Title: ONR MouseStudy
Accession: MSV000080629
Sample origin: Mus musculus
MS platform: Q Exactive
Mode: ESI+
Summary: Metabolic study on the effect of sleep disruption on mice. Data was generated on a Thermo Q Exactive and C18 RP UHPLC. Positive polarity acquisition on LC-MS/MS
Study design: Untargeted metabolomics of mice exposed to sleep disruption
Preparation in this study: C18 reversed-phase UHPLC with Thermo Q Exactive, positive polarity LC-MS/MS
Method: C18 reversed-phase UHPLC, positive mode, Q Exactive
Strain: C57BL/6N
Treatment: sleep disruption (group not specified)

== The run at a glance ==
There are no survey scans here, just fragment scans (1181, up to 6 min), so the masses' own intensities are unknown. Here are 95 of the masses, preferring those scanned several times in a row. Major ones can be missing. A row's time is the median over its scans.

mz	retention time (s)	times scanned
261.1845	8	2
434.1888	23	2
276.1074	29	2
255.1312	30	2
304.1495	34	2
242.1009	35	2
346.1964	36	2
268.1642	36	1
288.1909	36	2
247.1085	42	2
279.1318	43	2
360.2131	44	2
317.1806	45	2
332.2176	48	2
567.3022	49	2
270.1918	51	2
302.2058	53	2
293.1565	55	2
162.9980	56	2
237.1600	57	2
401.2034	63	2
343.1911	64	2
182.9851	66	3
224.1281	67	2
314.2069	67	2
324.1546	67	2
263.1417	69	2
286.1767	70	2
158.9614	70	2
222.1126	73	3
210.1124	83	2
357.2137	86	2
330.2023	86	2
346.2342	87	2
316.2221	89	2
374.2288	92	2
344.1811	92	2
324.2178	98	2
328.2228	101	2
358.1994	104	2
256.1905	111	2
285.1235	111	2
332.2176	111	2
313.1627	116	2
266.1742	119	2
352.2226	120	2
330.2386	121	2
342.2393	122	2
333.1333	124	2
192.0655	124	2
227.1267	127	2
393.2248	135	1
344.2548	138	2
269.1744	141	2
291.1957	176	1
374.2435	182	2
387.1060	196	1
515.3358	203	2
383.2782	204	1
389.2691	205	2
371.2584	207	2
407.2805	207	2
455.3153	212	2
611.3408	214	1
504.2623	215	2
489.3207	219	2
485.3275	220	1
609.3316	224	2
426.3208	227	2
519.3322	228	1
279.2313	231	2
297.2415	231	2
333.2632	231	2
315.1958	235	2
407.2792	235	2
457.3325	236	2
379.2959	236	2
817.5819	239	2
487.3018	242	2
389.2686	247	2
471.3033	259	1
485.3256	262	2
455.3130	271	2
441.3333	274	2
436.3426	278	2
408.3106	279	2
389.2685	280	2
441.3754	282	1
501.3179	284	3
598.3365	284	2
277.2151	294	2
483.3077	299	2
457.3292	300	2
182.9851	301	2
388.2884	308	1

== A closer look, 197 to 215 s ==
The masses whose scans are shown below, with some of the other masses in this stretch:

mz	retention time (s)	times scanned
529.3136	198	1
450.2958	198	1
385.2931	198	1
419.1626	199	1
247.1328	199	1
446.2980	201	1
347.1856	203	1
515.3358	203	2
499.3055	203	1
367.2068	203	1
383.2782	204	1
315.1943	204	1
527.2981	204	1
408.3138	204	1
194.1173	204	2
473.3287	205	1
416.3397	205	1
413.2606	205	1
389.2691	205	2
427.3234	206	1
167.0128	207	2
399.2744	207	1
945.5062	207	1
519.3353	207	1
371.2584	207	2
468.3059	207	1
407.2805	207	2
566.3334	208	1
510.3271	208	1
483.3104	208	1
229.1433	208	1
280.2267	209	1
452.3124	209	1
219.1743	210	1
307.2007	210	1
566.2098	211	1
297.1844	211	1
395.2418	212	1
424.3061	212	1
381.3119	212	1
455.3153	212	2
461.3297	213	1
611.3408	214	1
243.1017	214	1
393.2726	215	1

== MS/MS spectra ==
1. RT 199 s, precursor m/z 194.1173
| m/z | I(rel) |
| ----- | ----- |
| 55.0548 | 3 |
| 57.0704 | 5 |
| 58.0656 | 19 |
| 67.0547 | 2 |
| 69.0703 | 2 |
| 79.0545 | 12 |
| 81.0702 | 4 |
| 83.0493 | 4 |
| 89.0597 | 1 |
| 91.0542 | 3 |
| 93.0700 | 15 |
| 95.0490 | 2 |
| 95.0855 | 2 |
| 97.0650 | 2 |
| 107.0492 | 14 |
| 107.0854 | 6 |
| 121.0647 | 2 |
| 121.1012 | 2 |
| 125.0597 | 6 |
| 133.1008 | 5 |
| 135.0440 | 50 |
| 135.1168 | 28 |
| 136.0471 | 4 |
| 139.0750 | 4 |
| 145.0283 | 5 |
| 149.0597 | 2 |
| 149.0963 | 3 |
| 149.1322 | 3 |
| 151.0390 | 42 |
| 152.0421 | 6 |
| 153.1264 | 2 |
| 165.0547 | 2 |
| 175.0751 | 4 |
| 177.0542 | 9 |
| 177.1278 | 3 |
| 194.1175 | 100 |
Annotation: Ion C11H16NO2+, likely [M+H]+ of C11H15NO2; structure open.
Assigned peaks:
  m/z 55.0548 C4H7+
  m/z 57.0704 C4H9+
  m/z 58.0656 C3H8N+
  m/z 67.0547 C5H7+
  m/z 69.0703 C5H9+
  m/z 79.0545 C6H7+
  m/z 81.0702 C6H9+
  m/z 83.0493 C5H7O+
  m/z 91.0542 C7H7+
  m/z 93.0700 C7H9+
  m/z 95.0490 C6H7O+ (loss of C5H9NO)
  m/z 95.0855 C7H11+ (loss of C4H5NO2)
  m/z 107.0492 C7H7O+ (loss of C4H9NO)
  m/z 107.0854 C8H11+ (loss of C3H5NO2)
  m/z 121.0647 C8H9O+ (loss of C3H7NO)
  m/z 121.1012 C9H13+ (loss of C2H3NO2)
  m/z 125.0597 C7H9O2+ (loss of C4H7N)
  m/z 133.1008 C10H13+ (loss of CH3NO2)
  m/z 135.0440 C8H7O2+ (loss of C3H9N)
  m/z 135.1168 C10H15+ (loss of CHNO2)
  m/z 139.0750 C8H11O2+ (loss of C3H5N)
  m/z 149.0597 C9H9O2+ (loss of C2H7N)
  m/z 149.0963 C10H13O+ (loss of CH3NO)
  m/z 194.1175 precursor

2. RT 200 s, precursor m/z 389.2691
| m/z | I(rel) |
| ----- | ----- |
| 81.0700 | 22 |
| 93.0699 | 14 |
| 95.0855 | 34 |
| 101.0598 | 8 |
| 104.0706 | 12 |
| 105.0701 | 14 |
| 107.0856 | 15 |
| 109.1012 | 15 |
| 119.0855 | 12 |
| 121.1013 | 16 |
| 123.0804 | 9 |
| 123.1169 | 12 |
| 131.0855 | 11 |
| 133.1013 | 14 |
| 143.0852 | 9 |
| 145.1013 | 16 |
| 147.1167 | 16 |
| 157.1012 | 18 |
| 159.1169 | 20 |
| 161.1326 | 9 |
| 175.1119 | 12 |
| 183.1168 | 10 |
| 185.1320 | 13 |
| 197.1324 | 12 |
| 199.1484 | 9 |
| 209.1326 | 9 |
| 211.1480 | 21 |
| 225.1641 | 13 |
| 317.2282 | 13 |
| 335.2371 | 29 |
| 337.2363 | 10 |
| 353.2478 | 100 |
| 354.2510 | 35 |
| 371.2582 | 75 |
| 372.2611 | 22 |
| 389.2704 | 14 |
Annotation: Ion C24H37O4+, likely [M+H-2H2O]+ of C24H40O6; structure open. Likely class: Steroids and steroid derivatives.
Structure candidates, most likely first:
  3beta,7alpha,12alpha-Trihydroxychol-5-en-24-oic Acid, CC(CCC(=O)O)C1CCC2C3C(O)C=C4CC(O)CCC4(C)C3CC(O)C12C as [M+H-H2O]+ 0.11
  CC(CCC(=O)O)C1CCC2C3C(O)C(O)C4CC(O)CCC4(C)C3CC(O)C12C as [M+H-2H2O]+ 0.05
  CC(CCC(=O)O)C1CCC2C3C(=O)C(O)C4CC(O)CCC4(C)C3CCC12C as [M+H-H2O]+ 0.04
  not listed 0.80
Assigned peaks:
  m/z 81.0700 C6H9+
  m/z 93.0699 C7H9+
  m/z 95.0855 C7H11+
  m/z 101.0598 C5H9O2+
  m/z 105.0701 C8H9+
  m/z 107.0856 C8H11+
  m/z 109.1012 C8H13+
  m/z 119.0855 C9H11+
  m/z 121.1013 C9H13+
  m/z 123.0804 C8H11O+
  m/z 123.1169 C9H15+
  m/z 131.0855 C10H11+
  m/z 133.1013 C10H13+
  m/z 143.0852 C11H11+
  m/z 145.1013 C11H13+
  m/z 147.1167 C11H15+
  m/z 157.1012 C12H13+
  m/z 159.1169 C12H15+
  m/z 161.1326 C12H17+
  m/z 175.1119 C12H15O+
  m/z 183.1168 C14H15+
  m/z 185.1320 C14H17+
  m/z 197.1324 C15H17+
  m/z 199.1484 C15H19+
  m/z 209.1326 C16H17+
  m/z 211.1480 C16H19+
  m/z 225.1641 C17H21+
  m/z 317.2282 C24H29+
  m/z 335.2371 C24H31O+ (loss of 3 H2O)
  m/z 337.2363 C20H33O4+ (loss of C4H4)
  m/z 353.2478 C24H33O2+ (loss of 2 H2O)
  m/z 371.2582 C24H35O3+ (loss of H2O)
  m/z 389.2704 precursor

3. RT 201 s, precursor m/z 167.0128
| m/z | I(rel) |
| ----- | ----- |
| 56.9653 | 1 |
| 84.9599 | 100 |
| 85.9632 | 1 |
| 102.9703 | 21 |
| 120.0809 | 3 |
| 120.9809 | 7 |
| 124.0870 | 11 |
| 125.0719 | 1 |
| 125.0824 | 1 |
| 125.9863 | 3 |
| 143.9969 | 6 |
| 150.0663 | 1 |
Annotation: Probably not a sample metabolite as such: calcium adduct ion, CaC5H7N2O2+.

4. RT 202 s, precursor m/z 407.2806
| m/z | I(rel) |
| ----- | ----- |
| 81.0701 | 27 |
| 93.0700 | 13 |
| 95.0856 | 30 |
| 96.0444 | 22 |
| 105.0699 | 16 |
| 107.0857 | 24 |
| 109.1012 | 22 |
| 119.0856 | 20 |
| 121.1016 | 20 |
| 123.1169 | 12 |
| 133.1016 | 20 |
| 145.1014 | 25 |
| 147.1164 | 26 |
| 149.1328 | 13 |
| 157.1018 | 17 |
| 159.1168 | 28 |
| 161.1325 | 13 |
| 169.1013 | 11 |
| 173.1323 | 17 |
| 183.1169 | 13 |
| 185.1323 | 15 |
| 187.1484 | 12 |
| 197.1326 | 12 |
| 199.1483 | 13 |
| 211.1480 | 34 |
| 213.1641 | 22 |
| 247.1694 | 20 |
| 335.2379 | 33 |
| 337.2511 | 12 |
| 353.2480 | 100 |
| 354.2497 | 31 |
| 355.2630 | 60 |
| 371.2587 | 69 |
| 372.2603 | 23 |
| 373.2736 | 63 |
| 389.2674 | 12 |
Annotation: Elutes with scan 2, and together they fit one molecule, C24H40O6, as [M+H-2H2O]+ there and [M+H-H2O]+ here. That would make the ion C24H39O5+.
Structure candidates for C24H38O5 [M+H]+, most likely first:
  3-Dehydrocholic acid, CC(CCC(=O)O)C1CCC2C3C(O)CC4CC(=O)CCC4(C)C3CC(O)C12C 0.18
  6alpha,7alpha-Dihydroxy-3-oxo-5beta-cholan-24-oic Acid, CC(CCC(=O)O)C1CCC2C3C(O)C(O)C4CC(=O)CCC4(C)C3CCC12C 0.08
  CC(CCC(=O)O)C1CCC2C3C(O)CC4CC(O)CCC4(C)C3C(=O)CC12C 0.04
  CC(CCC(=O)O)C1CC(=O)C2C3CCC4CC(O)CCC4(C)C3CC(O)C12C 0.03
  not listed 0.67
Assigned peaks:
  m/z 81.0701 C6H9+
  m/z 93.0700 C7H9+
  m/z 95.0856 C7H11+
  m/z 105.0699 C8H9+
  m/z 107.0857 C8H11+
  m/z 109.1012 C8H13+
  m/z 119.0856 C9H11+
  m/z 121.1016 C9H13+
  m/z 123.1169 C9H15+
  m/z 133.1016 C10H13+
  m/z 145.1014 C11H13+
  m/z 147.1164 C11H15+
  m/z 149.1328 C11H17+
  m/z 157.1018 C12H13+
  m/z 159.1168 C12H15+
  m/z 161.1325 C12H17+
  m/z 169.1013 C13H13+
  m/z 173.1323 C13H17+
  m/z 183.1169 C14H15+
  m/z 185.1323 C14H17+
  m/z 187.1484 C14H19+
  m/z 197.1326 C15H17+
  m/z 199.1483 C15H19+
  m/z 211.1480 C16H19+
  m/z 213.1641 C16H21+
  m/z 247.1694 C16H23O2+
  m/z 335.2379 C24H31O+
  m/z 353.2480 C24H33O2+ (loss of 3 H2O)
  m/z 371.2587 C24H35O3+ (loss of 2 H2O)
  m/z 389.2674 C24H37O4+ (loss of H2O)

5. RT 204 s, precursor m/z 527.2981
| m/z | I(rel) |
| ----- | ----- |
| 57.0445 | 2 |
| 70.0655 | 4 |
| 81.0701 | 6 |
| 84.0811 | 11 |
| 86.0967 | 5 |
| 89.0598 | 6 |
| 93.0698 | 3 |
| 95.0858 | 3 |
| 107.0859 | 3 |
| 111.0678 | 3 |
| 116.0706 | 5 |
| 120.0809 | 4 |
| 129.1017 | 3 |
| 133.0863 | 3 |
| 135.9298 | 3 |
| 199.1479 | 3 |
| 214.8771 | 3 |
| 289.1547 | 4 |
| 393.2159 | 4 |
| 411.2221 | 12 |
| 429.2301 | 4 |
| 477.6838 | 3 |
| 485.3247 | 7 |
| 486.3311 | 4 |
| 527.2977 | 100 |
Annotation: Small ions: 133.0863 C6H13O3+, 120.0809 C8H10N+, 116.0706 C5H10NO2+, 107.0859 C8H11+, 95.0858 C7H11+, 93.0698 C7H9+, 89.0598 C4H9O2+, 86.0967 C5H12N+, 84.0811 C5H10N+, 81.0701 C6H9+, 70.0655 C4H8N+, 57.0445 C2H5N2+. Possible markers: 133.0863 (polyethylene glycol unit), 120.0809 (phenylalanine immonium), 89.0598 (polyethylene glycol unit). No formula scored well. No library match.

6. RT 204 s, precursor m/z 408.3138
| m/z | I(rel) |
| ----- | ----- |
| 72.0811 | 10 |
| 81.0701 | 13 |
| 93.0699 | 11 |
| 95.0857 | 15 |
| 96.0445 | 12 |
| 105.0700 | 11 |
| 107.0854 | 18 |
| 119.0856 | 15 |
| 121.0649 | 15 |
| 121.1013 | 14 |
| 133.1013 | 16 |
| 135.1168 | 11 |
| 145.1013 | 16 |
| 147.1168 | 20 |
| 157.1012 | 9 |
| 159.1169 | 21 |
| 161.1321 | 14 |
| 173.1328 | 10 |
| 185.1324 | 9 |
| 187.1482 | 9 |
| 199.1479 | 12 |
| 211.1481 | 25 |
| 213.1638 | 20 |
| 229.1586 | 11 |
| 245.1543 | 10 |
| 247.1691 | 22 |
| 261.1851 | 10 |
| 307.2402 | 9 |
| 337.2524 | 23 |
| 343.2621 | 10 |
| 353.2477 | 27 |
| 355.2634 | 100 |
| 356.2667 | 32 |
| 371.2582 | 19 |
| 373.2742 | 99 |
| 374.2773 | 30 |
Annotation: [M+NH4]+ of C24H38O4; a weak lead is 7alpha-hydroxy-3-oxo-5beta-cholan-24-oate, CC(CCC(=O)O)C1CCC2C3C(O)CC4CC(=O)CCC4(C)C3CCC12C or something close to it. Likely class: Steroids and steroid derivatives.
Assigned peaks:
  m/z 81.0701 C6H9+
  m/z 93.0699 C7H9+
  m/z 95.0857 C7H11+
  m/z 105.0700 C8H9+
  m/z 107.0854 C8H11+
  m/z 119.0856 C9H11+
  m/z 121.0649 C8H9O+
  m/z 121.1013 C9H13+
  m/z 133.1013 C10H13+
  m/z 135.1168 C10H15+
  m/z 145.1013 C11H13+
  m/z 147.1168 C11H15+
  m/z 157.1012 C12H13+
  m/z 159.1169 C12H15+
  m/z 161.1321 C12H17+
  m/z 173.1328 C13H17+
  m/z 185.1324 C14H17+
  m/z 187.1482 C14H19+
  m/z 199.1479 C15H19+
  m/z 211.1481 C16H19+
  m/z 213.1638 C16H21+
  m/z 247.1691 C16H23O2+
  m/z 261.1851 C17H25O2+
  m/z 307.2402 C23H31+
  m/z 337.2524 C24H33O+
  m/z 343.2621 C23H35O2+
  m/z 355.2634 C24H35O2+ (loss of 2 H2O + NH3)
  m/z 373.2742 C24H37O3+ (loss of H2O + NH3)

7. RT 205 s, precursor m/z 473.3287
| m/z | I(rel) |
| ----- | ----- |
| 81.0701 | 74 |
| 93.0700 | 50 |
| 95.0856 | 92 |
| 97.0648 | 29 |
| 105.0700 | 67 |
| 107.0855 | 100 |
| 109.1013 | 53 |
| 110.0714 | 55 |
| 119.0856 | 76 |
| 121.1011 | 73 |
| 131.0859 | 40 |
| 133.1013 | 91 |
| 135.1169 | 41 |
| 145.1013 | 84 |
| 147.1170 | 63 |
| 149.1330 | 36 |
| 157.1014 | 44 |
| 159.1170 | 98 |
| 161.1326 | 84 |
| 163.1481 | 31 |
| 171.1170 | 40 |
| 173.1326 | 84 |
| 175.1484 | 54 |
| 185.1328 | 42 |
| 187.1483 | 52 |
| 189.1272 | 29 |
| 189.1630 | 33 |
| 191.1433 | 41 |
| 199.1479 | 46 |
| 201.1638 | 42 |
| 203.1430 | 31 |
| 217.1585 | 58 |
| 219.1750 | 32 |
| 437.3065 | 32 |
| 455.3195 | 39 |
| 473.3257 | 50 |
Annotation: Ion C29H45O5+, likely [M+H]+ of C29H44O5; structure open.
Assigned peaks:
  m/z 81.0701 C6H9+
  m/z 93.0700 C7H9+
  m/z 95.0856 C7H11+
  m/z 97.0648 C6H9O+
  m/z 105.0700 C8H9+
  m/z 107.0855 C8H11+
  m/z 109.1013 C8H13+
  m/z 119.0856 C9H11+
  m/z 121.1011 C9H13+
  m/z 131.0859 C10H11+
  m/z 133.1013 C10H13+
  m/z 135.1169 C10H15+
  m/z 145.1013 C11H13+
  m/z 147.1170 C11H15+
  m/z 149.1330 C11H17+
  m/z 157.1014 C12H13+
  m/z 159.1170 C12H15+
  m/z 161.1326 C12H17+
  m/z 163.1481 C12H19+
  m/z 171.1170 C13H15+
  m/z 173.1326 C13H17+
  m/z 175.1484 C13H19+
  m/z 185.1328 C14H17+
  m/z 187.1483 C14H19+
  m/z 189.1272 C13H17O+
  m/z 189.1630 C14H21+
  m/z 191.1433 C13H19O+
  m/z 199.1479 C15H19+
  m/z 201.1638 C15H21+
  m/z 203.1430 C14H19O+
  m/z 217.1585 C15H21O+
  m/z 219.1750 C15H23O+
  m/z 437.3065 C29H41O3+ (loss of 2 H2O)
  m/z 473.3257 precursor

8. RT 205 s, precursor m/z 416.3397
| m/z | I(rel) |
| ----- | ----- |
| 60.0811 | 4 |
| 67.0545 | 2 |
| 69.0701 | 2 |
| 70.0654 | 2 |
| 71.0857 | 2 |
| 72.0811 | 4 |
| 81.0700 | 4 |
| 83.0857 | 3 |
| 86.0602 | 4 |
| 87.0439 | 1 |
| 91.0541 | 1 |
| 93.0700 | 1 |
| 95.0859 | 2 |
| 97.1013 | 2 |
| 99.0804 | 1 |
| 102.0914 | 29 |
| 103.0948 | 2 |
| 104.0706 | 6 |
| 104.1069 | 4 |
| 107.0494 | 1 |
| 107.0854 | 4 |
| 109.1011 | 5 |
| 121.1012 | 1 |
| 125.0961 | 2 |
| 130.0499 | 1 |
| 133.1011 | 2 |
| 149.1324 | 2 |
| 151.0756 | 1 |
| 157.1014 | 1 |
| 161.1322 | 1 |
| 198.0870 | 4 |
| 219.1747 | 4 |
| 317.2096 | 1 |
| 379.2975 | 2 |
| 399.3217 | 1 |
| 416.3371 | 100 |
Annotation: Small ions: 149.1324 C11H17+, 133.1011 C10H13+, 109.1011 C8H13+, 107.0854 C8H11+, 104.1069 C5H14NO+, 104.0706 C4H10NO2+, 97.1013 C7H13+, 95.0859 C7H11+, 86.0602 C4H8NO+, 83.0857 C6H11+, 81.0700 C6H9+, 72.0811 C4H10N+, 71.0857 C5H11+, 70.0654 C4H8N+, 69.0701 C5H9+, 67.0545 C5H7+, 60.0811 C3H10N+. Possible markers: 104.1069 (choline). No formula scored well. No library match.

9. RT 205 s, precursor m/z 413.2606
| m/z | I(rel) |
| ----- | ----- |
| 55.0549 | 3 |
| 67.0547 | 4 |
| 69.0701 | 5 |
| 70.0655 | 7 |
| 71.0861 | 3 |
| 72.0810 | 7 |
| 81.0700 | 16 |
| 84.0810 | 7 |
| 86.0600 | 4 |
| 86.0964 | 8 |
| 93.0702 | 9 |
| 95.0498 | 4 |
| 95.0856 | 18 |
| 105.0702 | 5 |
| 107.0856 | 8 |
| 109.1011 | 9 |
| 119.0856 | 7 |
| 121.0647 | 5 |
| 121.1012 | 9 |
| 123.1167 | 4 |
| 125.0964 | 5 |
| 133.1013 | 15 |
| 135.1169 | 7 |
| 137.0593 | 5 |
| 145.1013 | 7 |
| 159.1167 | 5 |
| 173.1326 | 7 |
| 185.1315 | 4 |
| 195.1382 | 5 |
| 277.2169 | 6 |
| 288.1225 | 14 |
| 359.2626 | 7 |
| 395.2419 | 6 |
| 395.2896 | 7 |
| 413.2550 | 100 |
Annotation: Small ions: 173.1326 C13H17+, 159.1167 C12H15+, 145.1013 C11H13+, 135.1169 C10H15+, 133.1013 C10H13+, 125.0964 C8H13O+, 123.1167 C9H15+, 121.1012 C9H13+, 119.0856 C9H11+, 109.1011 C8H13+, 107.0856 C8H11+, 105.0702 C8H9+, 95.0856 C7H11+, 95.0498 C6H7O+, 93.0702 C7H9+, 86.0964 C5H12N+, 86.0600 C4H8NO+, 84.0810 C5H10N+, 81.0700 C6H9+, 72.0810 C4H10N+, 71.0861 C5H11+, 70.0655 C4H8N+, 69.0701 C5H9+, 67.0547 C5H7+, 55.0549 C4H7+. Possible markers: 86.0964 (leucine or isoleucine immonium), 84.0810 (lysine or pipecolate immonium), 70.0655 (proline immonium). No formula scored well. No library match.

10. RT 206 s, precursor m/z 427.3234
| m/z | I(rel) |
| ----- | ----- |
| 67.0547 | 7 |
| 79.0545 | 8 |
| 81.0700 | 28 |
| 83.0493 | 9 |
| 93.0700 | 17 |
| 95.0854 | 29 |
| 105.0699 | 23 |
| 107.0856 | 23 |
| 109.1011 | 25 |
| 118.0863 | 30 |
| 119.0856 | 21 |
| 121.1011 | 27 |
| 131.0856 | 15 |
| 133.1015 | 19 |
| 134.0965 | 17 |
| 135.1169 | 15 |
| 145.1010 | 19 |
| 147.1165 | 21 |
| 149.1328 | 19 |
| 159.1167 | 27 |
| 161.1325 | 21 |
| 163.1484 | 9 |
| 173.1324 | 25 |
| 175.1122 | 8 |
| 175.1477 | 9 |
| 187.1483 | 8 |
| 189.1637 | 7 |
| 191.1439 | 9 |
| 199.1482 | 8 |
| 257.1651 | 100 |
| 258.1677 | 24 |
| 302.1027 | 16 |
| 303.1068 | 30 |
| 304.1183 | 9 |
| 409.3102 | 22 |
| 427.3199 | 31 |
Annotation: Small ions: 173.1324 C13H17+, 163.1484 C12H19+, 161.1325 C12H17+, 159.1167 C12H15+, 149.1328 C11H17+, 147.1165 C11H15+, 145.1010 C11H13+, 135.1169 C10H15+, 134.0965 C9H12N+, 133.1015 C10H13+, 131.0856 C10H11+, 121.1011 C9H13+, 119.0856 C9H11+, 118.0863 C5H12NO2+, 109.1011 C8H13+, 107.0856 C8H11+, 105.0699 C8H9+, 95.0854 C7H11+, 93.0700 C7H9+, 83.0493 C5H7O+, 81.0700 C6H9+, 79.0545 C6H7+, 67.0547 C5H7+. No formula scored well. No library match.

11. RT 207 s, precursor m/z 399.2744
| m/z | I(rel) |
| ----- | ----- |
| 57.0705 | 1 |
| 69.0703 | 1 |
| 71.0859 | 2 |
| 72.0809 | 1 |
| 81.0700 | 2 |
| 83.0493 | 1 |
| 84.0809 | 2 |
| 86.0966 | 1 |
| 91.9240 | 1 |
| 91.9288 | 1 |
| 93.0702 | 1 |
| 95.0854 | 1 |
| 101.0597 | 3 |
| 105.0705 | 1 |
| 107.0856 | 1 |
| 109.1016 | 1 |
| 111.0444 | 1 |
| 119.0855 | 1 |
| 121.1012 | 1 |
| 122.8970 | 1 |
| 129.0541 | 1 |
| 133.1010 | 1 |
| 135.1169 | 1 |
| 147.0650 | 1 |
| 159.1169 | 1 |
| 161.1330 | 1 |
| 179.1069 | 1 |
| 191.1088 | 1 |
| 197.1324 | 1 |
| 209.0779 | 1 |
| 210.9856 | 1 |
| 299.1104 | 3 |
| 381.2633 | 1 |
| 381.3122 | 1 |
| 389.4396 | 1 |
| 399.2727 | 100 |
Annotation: Neutral losses: H2O to 381.2633. Small ions: 161.1330 C12H17+, 159.1169 C12H15+, 135.1169 C10H15+, 133.1010 C10H13+, 121.1012 C9H13+, 119.0855 C9H11+, 111.0444 C6H7O2+, 109.1016 C8H13+, 107.0856 C8H11+, 105.0705 C8H9+, 95.0854 C7H11+, 93.0702 C7H9+, 86.0966 C5H12N+, 84.0809 C5H10N+, 83.0493 C5H7O+, 81.0700 C6H9+, 72.0809 C4H10N+, 71.0859 C5H11+, 69.0703 C5H9+, 57.0705 C4H9+. Possible markers: 86.0966 (leucine or isoleucine immonium), 84.0809 (lysine or pipecolate immonium). No formula scored well. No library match.

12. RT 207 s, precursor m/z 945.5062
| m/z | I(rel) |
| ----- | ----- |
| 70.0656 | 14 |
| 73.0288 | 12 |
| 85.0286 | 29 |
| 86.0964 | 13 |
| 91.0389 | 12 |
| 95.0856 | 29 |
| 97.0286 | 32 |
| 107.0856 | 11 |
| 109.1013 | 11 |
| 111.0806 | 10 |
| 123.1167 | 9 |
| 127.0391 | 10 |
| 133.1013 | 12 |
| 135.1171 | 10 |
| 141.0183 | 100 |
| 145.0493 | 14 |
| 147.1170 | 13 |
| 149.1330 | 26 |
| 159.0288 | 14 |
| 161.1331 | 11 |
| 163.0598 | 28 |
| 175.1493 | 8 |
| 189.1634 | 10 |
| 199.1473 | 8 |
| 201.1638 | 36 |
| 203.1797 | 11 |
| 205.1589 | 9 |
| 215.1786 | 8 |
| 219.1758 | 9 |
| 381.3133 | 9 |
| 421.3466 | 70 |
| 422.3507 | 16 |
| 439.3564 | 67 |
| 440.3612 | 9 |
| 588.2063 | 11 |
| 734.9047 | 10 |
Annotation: Small ions: 161.1331 C12H17+, 149.1330 C11H17+, 147.1170 C11H15+, 135.1171 C10H15+, 133.1013 C10H13+, 127.0391 C6H7O3+, 123.1167 C9H15+, 111.0806 C7H11O+, 109.1013 C8H13+, 107.0856 C8H11+, 97.0286 C5H5O2+, 95.0856 C7H11+, 91.0389 C3H7O3+, 86.0964 C5H12N+, 85.0286 C4H5O2+, 73.0288 C3H5O2+, 70.0656 C4H8N+. No formula scored well. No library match.

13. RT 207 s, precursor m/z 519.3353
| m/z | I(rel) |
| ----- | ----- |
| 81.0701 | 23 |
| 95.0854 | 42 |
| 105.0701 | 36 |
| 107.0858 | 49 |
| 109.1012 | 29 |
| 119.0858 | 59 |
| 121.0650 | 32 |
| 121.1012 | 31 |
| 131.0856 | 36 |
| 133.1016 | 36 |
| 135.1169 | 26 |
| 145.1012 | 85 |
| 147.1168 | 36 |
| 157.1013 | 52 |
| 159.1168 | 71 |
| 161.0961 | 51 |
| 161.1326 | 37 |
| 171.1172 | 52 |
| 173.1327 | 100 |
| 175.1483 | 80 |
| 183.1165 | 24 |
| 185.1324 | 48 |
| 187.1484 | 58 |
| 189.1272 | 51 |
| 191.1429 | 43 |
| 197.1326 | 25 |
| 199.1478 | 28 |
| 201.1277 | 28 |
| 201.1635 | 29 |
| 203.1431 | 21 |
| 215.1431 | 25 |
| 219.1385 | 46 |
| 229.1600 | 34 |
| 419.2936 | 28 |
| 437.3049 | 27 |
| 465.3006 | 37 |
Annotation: Small ions: 173.1327 C13H17+, 171.1172 C13H15+, 161.1326 C12H17+, 159.1168 C12H15+, 157.1013 C12H13+, 147.1168 C11H15+, 145.1012 C11H13+, 135.1169 C10H15+, 133.1016 C10H13+, 131.0856 C10H11+, 121.1012 C9H13+, 121.0650 C8H9O+, 119.0858 C9H11+, 109.1012 C8H13+, 107.0858 C8H11+, 105.0701 C8H9+, 95.0854 C7H11+, 81.0701 C6H9+. No formula scored well. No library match.

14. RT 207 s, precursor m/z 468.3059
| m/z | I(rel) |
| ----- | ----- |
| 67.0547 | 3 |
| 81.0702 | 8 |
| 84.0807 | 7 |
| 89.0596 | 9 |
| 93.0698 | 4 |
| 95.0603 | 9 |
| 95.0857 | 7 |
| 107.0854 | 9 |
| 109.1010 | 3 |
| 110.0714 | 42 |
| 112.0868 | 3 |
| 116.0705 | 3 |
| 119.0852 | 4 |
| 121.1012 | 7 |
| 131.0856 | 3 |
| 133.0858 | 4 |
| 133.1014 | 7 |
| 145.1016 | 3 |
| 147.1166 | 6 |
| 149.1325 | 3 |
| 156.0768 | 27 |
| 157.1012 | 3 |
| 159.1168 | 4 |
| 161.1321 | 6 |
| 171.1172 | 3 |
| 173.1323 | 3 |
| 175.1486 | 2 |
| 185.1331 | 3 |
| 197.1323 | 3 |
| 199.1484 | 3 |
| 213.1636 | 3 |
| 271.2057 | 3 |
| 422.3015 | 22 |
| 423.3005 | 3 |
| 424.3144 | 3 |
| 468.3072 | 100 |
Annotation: Ion C24H42N3O6+, likely [M+H]+ of C24H41N3O6; structure open.
Structure candidates for C24H41N3O6 [M+H]+, most likely first:
  CCCCCCCCC1OOC(CCCCCCCC(=O)NC(Cc2cnc[nH]2)C(=O)O)O1 (in silico) 0.11
  not listed 0.89
Assigned peaks:
  m/z 67.0547 C5H7+
  m/z 81.0702 C6H9+
  m/z 84.0807 C5H10N+
  m/z 93.0698 C7H9+
  m/z 95.0603 C5H7N2+
  m/z 95.0857 C7H11+
  m/z 107.0854 C8H11+
  m/z 109.1010 C8H13+
  m/z 110.0714 C5H8N3+
  m/z 112.0868 C5H10N3+
  m/z 116.0705 C5H10NO2+
  m/z 119.0852 C9H11+
  m/z 121.1012 C9H13+
  m/z 131.0856 C10H11+
  m/z 133.1014 C10H13+
  m/z 145.1016 C11H13+
  m/z 147.1166 C11H15+
  m/z 149.1325 C11H17+
  m/z 156.0768 C6H10N3O2+
  m/z 157.1012 C12H13+
  m/z 159.1168 C12H15+
  m/z 161.1321 C12H17+
  m/z 171.1172 C13H15+
  m/z 173.1323 C13H17+
  m/z 175.1486 C13H19+
  m/z 185.1331 C14H17+
  m/z 197.1323 C15H17+
  m/z 199.1484 C15H19+
  m/z 213.1636 C16H21+
  m/z 271.2057 C19H27O+
  m/z 422.3015 C23H40N3O4+ (loss of CH2O2)
  m/z 468.3072 precursor

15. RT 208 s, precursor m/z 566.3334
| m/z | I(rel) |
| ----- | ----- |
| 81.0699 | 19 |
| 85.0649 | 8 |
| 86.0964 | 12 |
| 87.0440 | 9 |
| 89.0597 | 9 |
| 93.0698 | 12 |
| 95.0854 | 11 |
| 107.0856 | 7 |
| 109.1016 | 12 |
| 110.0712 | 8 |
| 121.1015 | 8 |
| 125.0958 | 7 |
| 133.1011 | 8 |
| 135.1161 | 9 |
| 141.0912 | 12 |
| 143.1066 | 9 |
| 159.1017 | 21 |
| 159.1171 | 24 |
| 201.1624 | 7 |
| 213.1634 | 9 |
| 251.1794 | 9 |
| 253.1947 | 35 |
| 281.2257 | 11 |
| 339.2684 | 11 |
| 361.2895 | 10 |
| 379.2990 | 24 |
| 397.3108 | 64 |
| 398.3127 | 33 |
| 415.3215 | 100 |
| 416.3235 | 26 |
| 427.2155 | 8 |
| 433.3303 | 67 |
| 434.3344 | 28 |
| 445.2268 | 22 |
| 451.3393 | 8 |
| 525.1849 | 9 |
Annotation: Tentative composition C27H52NO9S+.

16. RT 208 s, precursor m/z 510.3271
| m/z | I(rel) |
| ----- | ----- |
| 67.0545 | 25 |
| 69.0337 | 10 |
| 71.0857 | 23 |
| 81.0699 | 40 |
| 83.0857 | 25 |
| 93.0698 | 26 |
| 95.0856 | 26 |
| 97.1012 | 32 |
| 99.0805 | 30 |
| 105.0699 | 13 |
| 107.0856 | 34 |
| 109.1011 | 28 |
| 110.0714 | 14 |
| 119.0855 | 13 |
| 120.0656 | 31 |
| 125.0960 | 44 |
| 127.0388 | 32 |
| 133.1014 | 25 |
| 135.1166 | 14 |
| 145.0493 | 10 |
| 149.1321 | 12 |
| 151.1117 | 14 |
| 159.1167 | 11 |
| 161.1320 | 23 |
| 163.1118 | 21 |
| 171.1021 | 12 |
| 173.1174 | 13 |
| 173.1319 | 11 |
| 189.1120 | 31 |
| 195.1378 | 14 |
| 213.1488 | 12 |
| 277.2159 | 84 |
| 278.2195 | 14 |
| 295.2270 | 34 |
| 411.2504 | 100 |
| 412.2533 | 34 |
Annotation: Composition C24H48NO10+; not identified further.
Assigned peaks:
  m/z 67.0545 C5H7+
  m/z 69.0337 C4H5O+
  m/z 71.0857 C5H11+
  m/z 81.0699 C6H9+
  m/z 83.0857 C6H11+
  m/z 93.0698 C7H9+
  m/z 95.0856 C7H11+
  m/z 97.1012 C7H13+
  m/z 99.0805 C6H11O+
  m/z 105.0699 C8H9+
  m/z 107.0856 C8H11+
  m/z 109.1011 C8H13+
  m/z 119.0855 C9H11+
  m/z 125.0960 C8H13O+
  m/z 127.0388 C6H7O3+
  m/z 133.1014 C10H13+
  m/z 135.1166 C10H15+
  m/z 145.0493 C6H9O4+
  m/z 149.1321 C11H17+
  m/z 151.1117 C10H15O+
  m/z 159.1167 C12H15+
  m/z 161.1320 C12H17+
  m/z 163.1118 C11H15O+
  m/z 171.1021 C9H15O3+
  m/z 173.1174 C9H17O3+
  m/z 173.1319 C13H17+
  m/z 189.1120 C9H17O4+
  m/z 195.1378 C12H19O2+
  m/z 213.1488 C12H21O3+
  m/z 277.2159 C18H29O2+

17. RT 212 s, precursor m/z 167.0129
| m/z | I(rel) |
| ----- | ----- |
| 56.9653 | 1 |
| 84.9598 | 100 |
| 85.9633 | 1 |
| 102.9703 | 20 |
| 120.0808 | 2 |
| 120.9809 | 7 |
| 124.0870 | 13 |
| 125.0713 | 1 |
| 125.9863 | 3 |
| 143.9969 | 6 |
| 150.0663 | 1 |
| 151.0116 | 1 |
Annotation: Probably not a sample metabolite as such: calcium adduct ion, CaC5H7N2O2+.

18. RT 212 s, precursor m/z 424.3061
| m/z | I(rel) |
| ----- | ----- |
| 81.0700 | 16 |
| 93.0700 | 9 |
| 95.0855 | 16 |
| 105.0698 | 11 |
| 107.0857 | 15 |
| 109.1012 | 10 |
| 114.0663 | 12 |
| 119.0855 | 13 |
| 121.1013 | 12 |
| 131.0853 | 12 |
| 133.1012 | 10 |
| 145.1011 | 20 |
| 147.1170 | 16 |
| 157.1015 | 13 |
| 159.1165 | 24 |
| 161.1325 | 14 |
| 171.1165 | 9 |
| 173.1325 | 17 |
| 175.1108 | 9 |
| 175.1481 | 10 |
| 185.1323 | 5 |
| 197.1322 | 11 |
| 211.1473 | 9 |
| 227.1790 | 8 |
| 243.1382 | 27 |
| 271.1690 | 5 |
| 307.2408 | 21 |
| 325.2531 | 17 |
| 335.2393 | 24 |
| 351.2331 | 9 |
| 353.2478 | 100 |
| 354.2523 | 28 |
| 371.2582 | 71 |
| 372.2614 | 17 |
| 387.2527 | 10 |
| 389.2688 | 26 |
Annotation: Likely 3-alpha-7-beta-12-keto, CC(CCC(=O)O)C1CCC2C3C(O)CC4CC(O)CCC4(C)C3CC(=O)C12C (C24H38O5, [M+NH4]+). Likely class: Steroids and steroid derivatives.
Structure candidates for C24H38O5 [M+NH4]+, most likely first:
  3-alpha-7-beta-12-keto, CC(CCC(=O)O)C1CCC2C3C(O)CC4CC(O)CCC4(C)C3CC(=O)C12C 0.76
  CC(CCC(=O)O)C1CCC2C3CCC4CC(O)CCC4(C)C3CC(=O)OC12C 0.04
  CC(CCC(=O)O)C1CCC2C3CCC4CC(O)CCC4(C)C3C(O)C(=O)C12C 0.04
  not listed 0.16
Assigned peaks:
  m/z 81.0700 C6H9+
  m/z 93.0700 C7H9+
  m/z 95.0855 C7H11+
  m/z 105.0698 C8H9+
  m/z 107.0857 C8H11+
  m/z 109.1012 C8H13+
  m/z 119.0855 C9H11+
  m/z 121.1013 C9H13+
  m/z 131.0853 C10H11+
  m/z 133.1012 C10H13+
  m/z 145.1011 C11H13+
  m/z 147.1170 C11H15+
  m/z 157.1015 C12H13+
  m/z 159.1165 C12H15+
  m/z 161.1325 C12H17+
  m/z 171.1165 C13H15+
  m/z 173.1325 C13H17+
  m/z 175.1108 C12H15O+
  m/z 175.1481 C13H19+
  m/z 185.1323 C14H17+
  m/z 197.1322 C15H17+
  m/z 211.1473 C16H19+
  m/z 227.1790 C17H23+
  m/z 307.2408 C23H31+
  m/z 325.2531 C23H33O+
  m/z 353.2478 C24H33O2+
  m/z 371.2582 C24H35O3+ (loss of 2 H2O + NH3)
  m/z 389.2688 C24H37O4+ (loss of H2O + NH3)

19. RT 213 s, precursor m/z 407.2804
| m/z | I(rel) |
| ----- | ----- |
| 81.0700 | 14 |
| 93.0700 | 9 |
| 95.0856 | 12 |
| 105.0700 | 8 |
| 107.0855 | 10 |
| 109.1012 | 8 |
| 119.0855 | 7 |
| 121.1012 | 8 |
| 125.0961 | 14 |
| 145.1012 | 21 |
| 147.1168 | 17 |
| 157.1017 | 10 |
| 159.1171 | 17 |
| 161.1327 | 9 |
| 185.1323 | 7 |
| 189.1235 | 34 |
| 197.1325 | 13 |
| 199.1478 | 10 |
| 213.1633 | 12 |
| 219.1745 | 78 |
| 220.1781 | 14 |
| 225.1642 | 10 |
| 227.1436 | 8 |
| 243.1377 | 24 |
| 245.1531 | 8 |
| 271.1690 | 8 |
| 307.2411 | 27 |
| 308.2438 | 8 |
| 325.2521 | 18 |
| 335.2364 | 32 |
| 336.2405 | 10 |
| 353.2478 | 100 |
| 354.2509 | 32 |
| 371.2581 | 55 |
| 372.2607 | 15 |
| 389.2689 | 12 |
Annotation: Comes out with scan 18, and the two masses fit one molecule, C24H38O5, as [M+NH4]+ there and [M+H]+ here. So this ion is probably C24H39O5+.
Assigned peaks:
  m/z 81.0700 C6H9+
  m/z 93.0700 C7H9+
  m/z 95.0856 C7H11+
  m/z 105.0700 C8H9+
  m/z 107.0855 C8H11+
  m/z 109.1012 C8H13+
  m/z 119.0855 C9H11+
  m/z 121.1012 C9H13+
  m/z 125.0961 C8H13O+
  m/z 145.1012 C11H13+
  m/z 147.1168 C11H15+
  m/z 157.1017 C12H13+
  m/z 159.1171 C12H15+
  m/z 161.1327 C12H17+
  m/z 185.1323 C14H17+
  m/z 197.1325 C15H17+
  m/z 199.1478 C15H19+
  m/z 213.1633 C16H21+
  m/z 219.1745 C15H23O+
  m/z 245.1531 C16H21O2+
  m/z 307.2411 C23H31+
  m/z 325.2521 C23H33O+
  m/z 335.2364 C24H31O+
  m/z 353.2478 C24H33O2+ (loss of 3 H2O)
  m/z 371.2581 C24H35O3+ (loss of 2 H2O)
  m/z 389.2689 C24H37O4+ (loss of H2O)

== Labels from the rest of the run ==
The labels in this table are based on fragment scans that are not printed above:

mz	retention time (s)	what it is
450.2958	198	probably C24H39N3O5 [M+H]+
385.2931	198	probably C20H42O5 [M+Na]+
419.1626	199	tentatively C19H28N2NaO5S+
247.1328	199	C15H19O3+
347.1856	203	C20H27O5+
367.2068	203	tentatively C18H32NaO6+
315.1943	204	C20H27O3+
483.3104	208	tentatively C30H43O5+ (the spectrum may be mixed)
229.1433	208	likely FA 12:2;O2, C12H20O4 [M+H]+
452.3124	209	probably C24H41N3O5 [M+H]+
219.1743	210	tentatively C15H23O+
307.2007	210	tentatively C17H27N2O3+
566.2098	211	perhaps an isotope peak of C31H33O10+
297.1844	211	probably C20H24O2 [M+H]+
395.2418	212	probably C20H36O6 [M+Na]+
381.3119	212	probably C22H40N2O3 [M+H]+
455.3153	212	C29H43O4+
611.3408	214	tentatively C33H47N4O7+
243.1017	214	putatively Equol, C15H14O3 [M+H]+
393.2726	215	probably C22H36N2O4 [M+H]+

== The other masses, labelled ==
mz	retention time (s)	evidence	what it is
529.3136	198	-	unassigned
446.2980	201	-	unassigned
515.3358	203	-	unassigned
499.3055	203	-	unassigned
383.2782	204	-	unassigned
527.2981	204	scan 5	unassigned
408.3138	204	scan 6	tentatively 7alpha-hydroxy-3-oxo-5beta-cholan-24-oate or an isomer, C24H38O4 [M+NH4]+
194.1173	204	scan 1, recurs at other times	probably C11H15NO2 [M+H]+ (perhaps background, or a peak's tail)
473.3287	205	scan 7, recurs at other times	probably C29H44O5 [M+H]+ (perhaps background, or a peak's tail)
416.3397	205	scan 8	unassigned
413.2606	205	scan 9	unassigned
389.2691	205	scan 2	probably C24H40O6 [M+H-2H2O]+
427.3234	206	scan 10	unassigned
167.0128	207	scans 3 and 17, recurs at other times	probably a calcium adduct ion (perhaps background, or a peak's tail)
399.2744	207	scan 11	unassigned
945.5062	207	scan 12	unassigned
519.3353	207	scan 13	unassigned
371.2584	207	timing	probably [M+H-2H2O]+ of the molecule that gives 424.3061 (likely 3-alpha-7-beta-12-keto)
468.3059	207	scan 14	probably C24H41N3O6 [M+H]+
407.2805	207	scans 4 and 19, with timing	probably [M+H]+ of the molecule that gives 424.3061 (likely 3-alpha-7-beta-12-keto)
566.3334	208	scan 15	tentatively C27H52NO9S+
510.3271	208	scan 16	C24H48NO10+
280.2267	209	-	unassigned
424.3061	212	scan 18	likely 3-alpha-7-beta-12-keto, C24H38O5 [M+NH4]+
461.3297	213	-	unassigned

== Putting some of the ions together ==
- At 212 s, 3 masses probably come from one molecule, likely 3-alpha-7-beta-12-keto (C24H38O5): 424.3061 [M+NH4]+, 407.2805 [M+H]+ and 371.2584 [M+H-2H2O]+.